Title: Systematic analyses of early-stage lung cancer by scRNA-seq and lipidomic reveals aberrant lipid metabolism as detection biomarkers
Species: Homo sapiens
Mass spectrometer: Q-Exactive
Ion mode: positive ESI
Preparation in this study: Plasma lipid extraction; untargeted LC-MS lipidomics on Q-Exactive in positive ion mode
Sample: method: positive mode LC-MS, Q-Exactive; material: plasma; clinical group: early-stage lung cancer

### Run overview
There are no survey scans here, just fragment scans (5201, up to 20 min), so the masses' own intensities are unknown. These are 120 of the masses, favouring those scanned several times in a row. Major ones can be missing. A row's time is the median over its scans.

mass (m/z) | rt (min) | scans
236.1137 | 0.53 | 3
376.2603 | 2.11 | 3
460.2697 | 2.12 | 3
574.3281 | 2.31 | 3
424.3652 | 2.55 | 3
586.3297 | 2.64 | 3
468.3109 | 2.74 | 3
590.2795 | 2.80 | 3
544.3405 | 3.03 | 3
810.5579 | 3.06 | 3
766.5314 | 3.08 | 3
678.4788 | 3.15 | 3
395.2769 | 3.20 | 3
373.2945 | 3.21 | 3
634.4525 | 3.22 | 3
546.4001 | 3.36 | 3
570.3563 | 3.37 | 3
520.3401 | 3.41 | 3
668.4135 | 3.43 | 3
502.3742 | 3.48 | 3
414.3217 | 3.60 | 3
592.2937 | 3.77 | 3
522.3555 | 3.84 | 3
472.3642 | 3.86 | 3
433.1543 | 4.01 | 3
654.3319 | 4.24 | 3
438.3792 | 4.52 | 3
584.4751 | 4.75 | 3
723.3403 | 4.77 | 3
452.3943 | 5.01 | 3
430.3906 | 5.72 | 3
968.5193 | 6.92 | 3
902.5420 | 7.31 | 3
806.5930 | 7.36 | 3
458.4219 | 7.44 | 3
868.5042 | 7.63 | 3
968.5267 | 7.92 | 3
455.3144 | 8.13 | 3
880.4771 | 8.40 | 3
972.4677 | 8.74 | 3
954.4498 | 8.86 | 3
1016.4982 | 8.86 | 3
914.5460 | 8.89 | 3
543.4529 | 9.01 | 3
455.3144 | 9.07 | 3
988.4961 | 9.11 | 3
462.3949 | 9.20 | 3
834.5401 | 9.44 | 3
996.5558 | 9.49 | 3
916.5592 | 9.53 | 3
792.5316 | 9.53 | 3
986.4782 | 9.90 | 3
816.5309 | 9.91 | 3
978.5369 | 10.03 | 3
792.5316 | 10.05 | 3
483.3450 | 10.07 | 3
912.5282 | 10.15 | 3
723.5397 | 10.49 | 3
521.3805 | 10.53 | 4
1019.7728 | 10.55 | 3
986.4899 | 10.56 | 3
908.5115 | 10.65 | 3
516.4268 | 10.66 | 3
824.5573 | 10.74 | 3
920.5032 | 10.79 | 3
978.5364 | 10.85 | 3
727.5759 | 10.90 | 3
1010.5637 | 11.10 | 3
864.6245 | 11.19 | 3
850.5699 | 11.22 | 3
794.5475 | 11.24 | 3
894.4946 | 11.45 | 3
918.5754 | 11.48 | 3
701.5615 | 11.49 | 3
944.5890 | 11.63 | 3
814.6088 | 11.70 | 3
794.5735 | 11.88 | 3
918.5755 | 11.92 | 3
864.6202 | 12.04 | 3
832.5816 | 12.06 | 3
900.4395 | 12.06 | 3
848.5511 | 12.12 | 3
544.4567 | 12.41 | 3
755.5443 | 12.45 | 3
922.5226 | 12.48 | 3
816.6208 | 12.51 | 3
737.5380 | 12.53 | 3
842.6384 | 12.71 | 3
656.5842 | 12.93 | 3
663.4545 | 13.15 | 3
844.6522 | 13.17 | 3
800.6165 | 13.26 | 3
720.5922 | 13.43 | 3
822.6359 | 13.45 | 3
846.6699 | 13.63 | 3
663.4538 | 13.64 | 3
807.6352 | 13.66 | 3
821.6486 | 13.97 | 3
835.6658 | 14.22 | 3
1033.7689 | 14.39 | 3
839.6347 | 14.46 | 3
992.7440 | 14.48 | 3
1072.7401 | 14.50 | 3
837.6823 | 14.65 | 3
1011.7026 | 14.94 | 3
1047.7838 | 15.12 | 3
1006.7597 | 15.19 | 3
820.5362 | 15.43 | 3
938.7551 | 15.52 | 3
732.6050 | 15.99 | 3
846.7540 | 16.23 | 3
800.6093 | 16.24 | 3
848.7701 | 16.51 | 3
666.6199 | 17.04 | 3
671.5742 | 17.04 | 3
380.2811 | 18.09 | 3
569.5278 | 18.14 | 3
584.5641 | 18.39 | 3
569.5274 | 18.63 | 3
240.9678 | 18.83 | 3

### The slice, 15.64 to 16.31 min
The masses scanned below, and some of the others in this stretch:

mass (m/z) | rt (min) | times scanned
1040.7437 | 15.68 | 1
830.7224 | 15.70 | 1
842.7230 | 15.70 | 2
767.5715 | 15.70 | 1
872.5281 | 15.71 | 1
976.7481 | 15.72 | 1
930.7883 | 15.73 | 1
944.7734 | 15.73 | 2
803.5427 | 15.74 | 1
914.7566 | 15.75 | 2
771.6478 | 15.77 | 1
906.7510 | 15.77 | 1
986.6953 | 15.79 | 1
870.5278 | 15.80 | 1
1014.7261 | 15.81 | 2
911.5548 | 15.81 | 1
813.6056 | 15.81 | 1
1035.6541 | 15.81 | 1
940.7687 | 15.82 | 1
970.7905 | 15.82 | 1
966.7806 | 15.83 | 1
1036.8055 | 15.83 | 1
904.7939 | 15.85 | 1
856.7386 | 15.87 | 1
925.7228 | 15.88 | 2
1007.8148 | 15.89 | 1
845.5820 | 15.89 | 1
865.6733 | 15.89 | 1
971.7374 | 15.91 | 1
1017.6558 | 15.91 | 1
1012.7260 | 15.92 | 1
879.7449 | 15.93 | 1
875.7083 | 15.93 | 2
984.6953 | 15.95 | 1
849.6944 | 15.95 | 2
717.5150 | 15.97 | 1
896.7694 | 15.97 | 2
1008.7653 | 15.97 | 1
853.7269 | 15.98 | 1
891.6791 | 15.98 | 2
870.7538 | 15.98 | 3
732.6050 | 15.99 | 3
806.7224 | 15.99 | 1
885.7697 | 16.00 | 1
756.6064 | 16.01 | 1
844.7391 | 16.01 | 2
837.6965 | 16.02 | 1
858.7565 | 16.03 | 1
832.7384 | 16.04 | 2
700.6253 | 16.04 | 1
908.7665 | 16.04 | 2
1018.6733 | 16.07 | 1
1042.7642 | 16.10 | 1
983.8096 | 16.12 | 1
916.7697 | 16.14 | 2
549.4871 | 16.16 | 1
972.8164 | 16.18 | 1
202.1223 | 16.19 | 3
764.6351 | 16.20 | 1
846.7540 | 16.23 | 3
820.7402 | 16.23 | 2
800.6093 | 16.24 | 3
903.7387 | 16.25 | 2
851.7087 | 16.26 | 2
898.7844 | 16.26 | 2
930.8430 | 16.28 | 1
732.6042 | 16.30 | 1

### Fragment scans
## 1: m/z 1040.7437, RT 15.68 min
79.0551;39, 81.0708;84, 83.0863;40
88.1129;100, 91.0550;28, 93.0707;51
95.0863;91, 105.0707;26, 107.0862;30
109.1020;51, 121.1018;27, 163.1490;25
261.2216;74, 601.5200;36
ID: Fragments with one fitting formula: 109.1020 C8H13+, 95.0863 C7H11+, 93.0707 C7H9+, 88.1129 C5H14N+, 81.0708 C6H9+. Formula: undetermined. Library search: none.

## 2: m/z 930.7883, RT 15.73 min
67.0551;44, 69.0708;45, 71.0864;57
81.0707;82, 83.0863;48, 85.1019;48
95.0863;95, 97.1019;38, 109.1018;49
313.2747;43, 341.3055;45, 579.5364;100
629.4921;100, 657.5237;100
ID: Fragments with one fitting formula: 109.1018 C8H13+, 95.0863 C7H11+, 85.1019 C6H13+, 81.0707 C6H9+, 71.0864 C5H11+. Formula: undetermined. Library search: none.

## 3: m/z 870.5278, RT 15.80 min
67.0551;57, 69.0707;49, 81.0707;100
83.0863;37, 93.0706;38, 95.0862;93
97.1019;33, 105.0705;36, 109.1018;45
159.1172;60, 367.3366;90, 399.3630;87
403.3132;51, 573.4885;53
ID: Fragments with one fitting formula: 109.1018 C8H13+, 95.0862 C7H11+, 81.0707 C6H9+, 69.0707 C5H9+, 67.0551 C5H7+. Formula: undetermined. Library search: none.

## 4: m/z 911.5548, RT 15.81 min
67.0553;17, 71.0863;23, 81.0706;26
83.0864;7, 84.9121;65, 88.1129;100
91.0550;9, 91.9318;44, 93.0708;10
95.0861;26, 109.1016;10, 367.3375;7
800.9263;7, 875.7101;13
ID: Fragments with one fitting formula: 95.0861 C7H11+, 88.1129 C5H14N+, 81.0706 C6H9+, 71.0863 C5H11+, 67.0553 C5H7+. Formula: undetermined. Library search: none.

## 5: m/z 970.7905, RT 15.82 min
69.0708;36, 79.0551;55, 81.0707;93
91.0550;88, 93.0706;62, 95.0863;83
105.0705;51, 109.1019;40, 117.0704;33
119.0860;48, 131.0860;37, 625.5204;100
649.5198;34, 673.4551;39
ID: Best ion formula, uncertain: C63H104NO6+. Estimated probability 0.81. Likely class: Glycerolipids.

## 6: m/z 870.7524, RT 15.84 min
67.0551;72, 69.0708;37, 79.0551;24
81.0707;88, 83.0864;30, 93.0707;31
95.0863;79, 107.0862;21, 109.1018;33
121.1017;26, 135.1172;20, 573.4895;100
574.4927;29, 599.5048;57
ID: Lipid: TG 52:5 (C55H96O6, [M+NH4]+). Only the total of carbons and double bonds is known.

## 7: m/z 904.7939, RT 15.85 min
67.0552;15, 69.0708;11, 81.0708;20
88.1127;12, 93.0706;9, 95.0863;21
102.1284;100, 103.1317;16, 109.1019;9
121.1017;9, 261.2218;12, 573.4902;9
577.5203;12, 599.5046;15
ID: Best ion formula, uncertain: C56H106NO7+. This scan alone may not settle the call. Estimated probability 0.82.

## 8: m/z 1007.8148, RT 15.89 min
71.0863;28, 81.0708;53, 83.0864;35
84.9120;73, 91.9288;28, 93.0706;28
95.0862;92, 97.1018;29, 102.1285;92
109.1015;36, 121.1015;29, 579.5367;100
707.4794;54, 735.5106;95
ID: Fragments with one fitting formula: 109.1015 C8H13+, 102.1285 C6H16N+, 95.0862 C7H11+, 83.0864 C6H11+, 81.0708 C6H9+. Formula: undetermined. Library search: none.

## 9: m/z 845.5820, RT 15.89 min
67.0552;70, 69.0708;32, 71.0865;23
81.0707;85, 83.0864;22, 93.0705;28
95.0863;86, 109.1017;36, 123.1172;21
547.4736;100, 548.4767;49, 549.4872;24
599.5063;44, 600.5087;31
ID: Fragments with one fitting formula: 109.1017 C8H13+, 95.0863 C7H11+, 81.0707 C6H9+, 69.0708 C5H9+, 67.0552 C5H7+. Formula: undetermined. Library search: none.

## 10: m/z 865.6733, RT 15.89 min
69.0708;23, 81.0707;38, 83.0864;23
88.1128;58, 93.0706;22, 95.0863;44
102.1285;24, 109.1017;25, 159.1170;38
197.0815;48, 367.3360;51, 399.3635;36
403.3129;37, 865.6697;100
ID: Best ion formula, uncertain: C53H94KO6+. Another ion of the same compound would help confirm this. Estimated probability 0.52.

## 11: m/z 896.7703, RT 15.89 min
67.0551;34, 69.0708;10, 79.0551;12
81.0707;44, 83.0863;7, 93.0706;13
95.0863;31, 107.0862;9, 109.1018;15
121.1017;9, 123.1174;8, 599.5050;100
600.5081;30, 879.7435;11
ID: Assigned product ions: 599.5050 C39H67O4+, 81.0707 C6H9+. [M+NH4]+ of TG 54:6, C57H98O6 (rule-based lipid annotation).

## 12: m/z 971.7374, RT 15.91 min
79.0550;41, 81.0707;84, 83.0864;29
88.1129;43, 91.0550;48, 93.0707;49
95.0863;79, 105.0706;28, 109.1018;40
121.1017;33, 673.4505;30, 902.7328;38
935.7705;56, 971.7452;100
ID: Precursor loses HCl to 935.7705. Fragments with one fitting formula: 95.0863 C7H11+, 93.0707 C7H9+, 91.0550 C7H7+, 88.1129 C5H14N+, 81.0707 C6H9+. Commonly read as 91.0550 (benzyl or tropylium), though other structures fit. Formula: undetermined. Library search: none.

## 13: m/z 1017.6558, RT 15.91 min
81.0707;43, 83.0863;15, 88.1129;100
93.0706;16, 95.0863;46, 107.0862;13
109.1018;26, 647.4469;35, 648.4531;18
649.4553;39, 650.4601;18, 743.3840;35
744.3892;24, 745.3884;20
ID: Fragments with one fitting formula: 109.1018 C8H13+, 95.0863 C7H11+, 93.0706 C7H9+, 88.1129 C5H14N+, 81.0707 C6H9+. Formula: undetermined. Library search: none.

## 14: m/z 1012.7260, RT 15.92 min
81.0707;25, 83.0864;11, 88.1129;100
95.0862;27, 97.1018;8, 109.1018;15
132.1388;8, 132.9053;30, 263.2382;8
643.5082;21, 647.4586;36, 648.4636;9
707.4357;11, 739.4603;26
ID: Fragments with one fitting formula: 109.1018 C8H13+, 95.0862 C7H11+, 88.1129 C5H14N+, 83.0864 C6H11+, 81.0707 C6H9+. Formula: undetermined. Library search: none.

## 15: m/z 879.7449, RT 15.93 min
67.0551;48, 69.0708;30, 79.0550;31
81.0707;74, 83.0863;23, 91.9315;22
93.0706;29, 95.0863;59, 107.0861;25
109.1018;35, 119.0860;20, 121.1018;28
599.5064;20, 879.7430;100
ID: Appears at about the same time as scan 11, and the two masses fit one molecule, C57H98O6, as [M+NH4]+ there and [M+H]+ here. Without that clue: Peaks explained: 95.0863 C7H11+, 81.0707 C6H9+. C55H100NaO6+; most likely C55H100O6 as [M+Na]+. No structure assigned. Estimated probability 0.88. Likely class: Glycerolipids.

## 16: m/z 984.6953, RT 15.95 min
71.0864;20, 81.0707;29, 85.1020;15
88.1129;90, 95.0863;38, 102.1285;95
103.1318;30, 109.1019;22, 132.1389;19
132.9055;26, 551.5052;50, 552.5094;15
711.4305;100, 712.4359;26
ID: Fragments with one fitting formula: 109.1019 C8H13+, 102.1285 C6H16N+, 95.0863 C7H11+, 88.1129 C5H14N+, 81.0707 C6H9+. Formula: undetermined. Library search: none.

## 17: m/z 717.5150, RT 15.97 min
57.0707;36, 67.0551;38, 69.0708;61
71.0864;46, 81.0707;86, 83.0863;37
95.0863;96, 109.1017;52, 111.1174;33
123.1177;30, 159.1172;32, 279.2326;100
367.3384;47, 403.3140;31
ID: Fragments with one fitting formula: 109.1017 C8H13+, 95.0863 C7H11+, 81.0707 C6H9+, 71.0864 C5H11+, 69.0708 C5H9+. Formula: undetermined. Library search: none.

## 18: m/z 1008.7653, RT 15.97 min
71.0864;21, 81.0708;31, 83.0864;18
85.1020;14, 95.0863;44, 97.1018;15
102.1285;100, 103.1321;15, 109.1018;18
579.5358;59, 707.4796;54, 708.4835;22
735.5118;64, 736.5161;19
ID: Fragments with one fitting formula: 102.1285 C6H16N+, 95.0863 C7H11+, 83.0864 C6H11+, 81.0708 C6H9+, 71.0864 C5H11+. Formula: undetermined. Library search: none.

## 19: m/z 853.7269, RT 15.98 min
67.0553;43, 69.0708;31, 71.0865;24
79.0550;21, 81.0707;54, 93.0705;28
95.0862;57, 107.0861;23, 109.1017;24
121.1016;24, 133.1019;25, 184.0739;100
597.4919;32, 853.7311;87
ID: Appears at about the same time as scan 6, and together they fit one molecule, C55H96O6, as [M+NH4]+ there and [M+H]+ here. Going by this scan only: Fragments with one fitting formula: 95.0862 C7H11+, 93.0705 C7H9+, 81.0707 C6H9+, 69.0708 C5H9+, 67.0553 C5H7+. Formula: undetermined. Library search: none.

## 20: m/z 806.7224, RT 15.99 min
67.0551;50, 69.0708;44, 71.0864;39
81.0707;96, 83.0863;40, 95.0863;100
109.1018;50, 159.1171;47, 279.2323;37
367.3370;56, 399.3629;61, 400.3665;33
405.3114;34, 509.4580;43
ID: Best ion formula, uncertain: C50H96NO6+. Estimated probability 0.74.

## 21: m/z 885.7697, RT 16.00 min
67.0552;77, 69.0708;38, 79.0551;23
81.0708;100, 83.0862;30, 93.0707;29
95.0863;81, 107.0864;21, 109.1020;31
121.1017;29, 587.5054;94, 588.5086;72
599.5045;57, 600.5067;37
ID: Best ion formula, uncertain: C55H101N2O6+. Another ion of the same compound would help confirm this. Estimated probability 0.52.

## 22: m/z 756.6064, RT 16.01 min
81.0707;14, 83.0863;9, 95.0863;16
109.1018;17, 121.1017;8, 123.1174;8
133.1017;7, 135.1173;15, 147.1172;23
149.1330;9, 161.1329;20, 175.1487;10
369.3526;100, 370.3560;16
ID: Fragments with one fitting formula: 161.1329 C12H17+, 147.1172 C11H15+, 135.1173 C10H15+, 109.1018 C8H13+, 95.0863 C7H11+. Formula: undetermined. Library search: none.

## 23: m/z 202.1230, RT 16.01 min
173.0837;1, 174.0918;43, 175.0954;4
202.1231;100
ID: Precursor loses C2H4 to 174.0918. Tentatively 6-ethoxy-2,4-dimethylquinoline, CCOc1ccc2nc(C)cc(C)c2c1 (C13H15NO, [M+H]+). Estimated probability 0.66.
Chance of each structure for C13H15NO [M+H]+:
- 66% 6-ethoxy-2,4-dimethylquinoline, CCOc1ccc2nc(C)cc(C)c2c1
- 34% not listed

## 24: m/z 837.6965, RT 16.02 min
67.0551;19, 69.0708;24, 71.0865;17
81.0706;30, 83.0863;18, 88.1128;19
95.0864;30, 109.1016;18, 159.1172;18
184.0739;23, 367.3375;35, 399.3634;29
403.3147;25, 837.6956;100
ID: Fragments with one fitting formula: 95.0864 C7H11+, 88.1128 C5H14N+, 81.0706 C6H9+, 69.0708 C5H9+, 67.0551 C5H7+. Formula: undetermined. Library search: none.

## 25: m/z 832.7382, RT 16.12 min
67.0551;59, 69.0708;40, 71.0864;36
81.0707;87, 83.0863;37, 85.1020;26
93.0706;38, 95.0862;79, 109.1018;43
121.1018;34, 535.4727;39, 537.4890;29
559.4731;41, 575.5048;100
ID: Lipid: TG 49:3 (C52H94O6, [M+NH4]+). Only the total of carbons and double bonds is known.

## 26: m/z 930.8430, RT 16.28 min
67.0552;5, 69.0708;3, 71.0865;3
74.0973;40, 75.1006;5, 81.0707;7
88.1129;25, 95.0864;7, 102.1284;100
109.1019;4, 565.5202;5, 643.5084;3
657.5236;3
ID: Best ion formula, uncertain: C59H112NO6+. This scan alone may not settle the call. Estimated probability 0.84.

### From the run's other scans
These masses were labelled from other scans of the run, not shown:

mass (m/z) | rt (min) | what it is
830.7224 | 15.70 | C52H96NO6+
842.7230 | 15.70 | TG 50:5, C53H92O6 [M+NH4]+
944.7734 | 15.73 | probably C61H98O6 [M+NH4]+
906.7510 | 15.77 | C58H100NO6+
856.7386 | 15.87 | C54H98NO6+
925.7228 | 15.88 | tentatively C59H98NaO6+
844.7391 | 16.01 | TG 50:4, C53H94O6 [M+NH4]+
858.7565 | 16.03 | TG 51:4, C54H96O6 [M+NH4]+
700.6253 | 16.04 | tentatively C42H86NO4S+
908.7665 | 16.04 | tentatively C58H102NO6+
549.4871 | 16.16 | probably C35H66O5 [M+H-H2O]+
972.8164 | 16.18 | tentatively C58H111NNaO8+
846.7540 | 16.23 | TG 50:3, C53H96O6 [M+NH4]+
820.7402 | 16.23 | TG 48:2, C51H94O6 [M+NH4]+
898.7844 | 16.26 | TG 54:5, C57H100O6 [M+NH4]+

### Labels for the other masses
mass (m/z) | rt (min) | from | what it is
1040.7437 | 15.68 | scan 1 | unknown
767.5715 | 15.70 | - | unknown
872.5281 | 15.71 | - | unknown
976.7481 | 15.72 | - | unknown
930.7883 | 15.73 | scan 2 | unknown
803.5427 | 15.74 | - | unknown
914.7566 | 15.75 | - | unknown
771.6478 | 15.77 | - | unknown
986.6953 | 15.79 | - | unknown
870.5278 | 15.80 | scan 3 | unknown
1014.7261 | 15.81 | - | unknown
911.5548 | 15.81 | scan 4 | unknown
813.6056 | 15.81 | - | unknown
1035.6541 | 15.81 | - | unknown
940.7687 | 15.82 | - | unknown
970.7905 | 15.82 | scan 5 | tentatively C63H104NO6+
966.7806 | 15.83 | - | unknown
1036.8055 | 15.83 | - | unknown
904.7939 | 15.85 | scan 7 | tentatively C56H106NO7+
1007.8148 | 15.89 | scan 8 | unknown
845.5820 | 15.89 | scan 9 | unknown
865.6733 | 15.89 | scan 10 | tentatively C53H94KO6+
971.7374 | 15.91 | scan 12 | unknown
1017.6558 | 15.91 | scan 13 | unknown
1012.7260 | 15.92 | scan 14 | unknown
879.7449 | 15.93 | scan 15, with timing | probably C55H100O6 [M+Na]+, though it may just be [M+H]+ of the molecule that gives 896.7694 (TG 54:6)
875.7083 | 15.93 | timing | probably [M+Na]+ of the molecule that gives 870.7538 (TG 52:5)
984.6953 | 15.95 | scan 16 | unknown
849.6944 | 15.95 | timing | probably [M+Na]+ of the molecule that gives 844.7391 (TG 50:4)
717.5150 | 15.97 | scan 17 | unknown
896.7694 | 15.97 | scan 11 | TG 54:6, C57H98O6 [M+NH4]+
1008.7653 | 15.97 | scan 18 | unknown
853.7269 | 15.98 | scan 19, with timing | probably [M+H]+ of the molecule that gives 870.7538 (TG 52:5)
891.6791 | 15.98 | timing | probably [M+K]+ of the molecule that gives 870.7538 (TG 52:5)
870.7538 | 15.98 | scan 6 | TG 52:5, C55H96O6 [M+NH4]+
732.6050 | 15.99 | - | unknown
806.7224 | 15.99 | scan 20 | tentatively C50H96NO6+
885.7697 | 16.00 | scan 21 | tentatively C55H101N2O6+
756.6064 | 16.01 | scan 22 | unknown
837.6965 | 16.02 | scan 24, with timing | probably [M+Na]+ of the molecule that gives 832.7384 (TG 49:3)
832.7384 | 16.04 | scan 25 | TG 49:3, C52H94O6 [M+NH4]+
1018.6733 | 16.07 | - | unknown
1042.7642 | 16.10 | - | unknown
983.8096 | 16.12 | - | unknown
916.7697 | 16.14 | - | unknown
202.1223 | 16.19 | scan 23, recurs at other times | tentatively 6-ethoxy-2,4-dimethylquinoline, C13H15NO [M+H]+ (perhaps background, or a peak's tail)
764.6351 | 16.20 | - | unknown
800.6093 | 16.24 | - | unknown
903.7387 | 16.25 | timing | probably [M+Na]+ of the molecule that gives 898.7844 (TG 54:5)
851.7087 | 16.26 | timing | probably [M+Na]+ of the molecule that gives 846.7540 (TG 50:3)
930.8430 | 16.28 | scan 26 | tentatively C59H112NO6+
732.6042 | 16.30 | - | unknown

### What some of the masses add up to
- At 15.98 min, 4 masses probably come from one molecule, TG 52:5 (C55H96O6): 870.7538 [M+NH4]+, 853.7269 [M+H]+, 875.7083 [M+Na]+ and 891.6791 [M+K]+.
- At 16.01 min, 2 masses probably come from one molecule, TG 50:4 (C53H94O6): 844.7391 [M+NH4]+ and 849.6944 [M+Na]+.
- At 16.04 min, 2 masses probably come from one molecule, TG 49:3 (C52H94O6): 832.7384 [M+NH4]+ and 837.6965 [M+Na]+.
- At 16.23 min, 2 masses probably come from one molecule, TG 50:3 (C53H96O6): 846.7540 [M+NH4]+ and 851.7087 [M+Na]+.
- At 16.26 min, 2 masses probably come from one molecule, TG 54:5 (C57H100O6): 898.7844 [M+NH4]+ and 903.7387 [M+Na]+.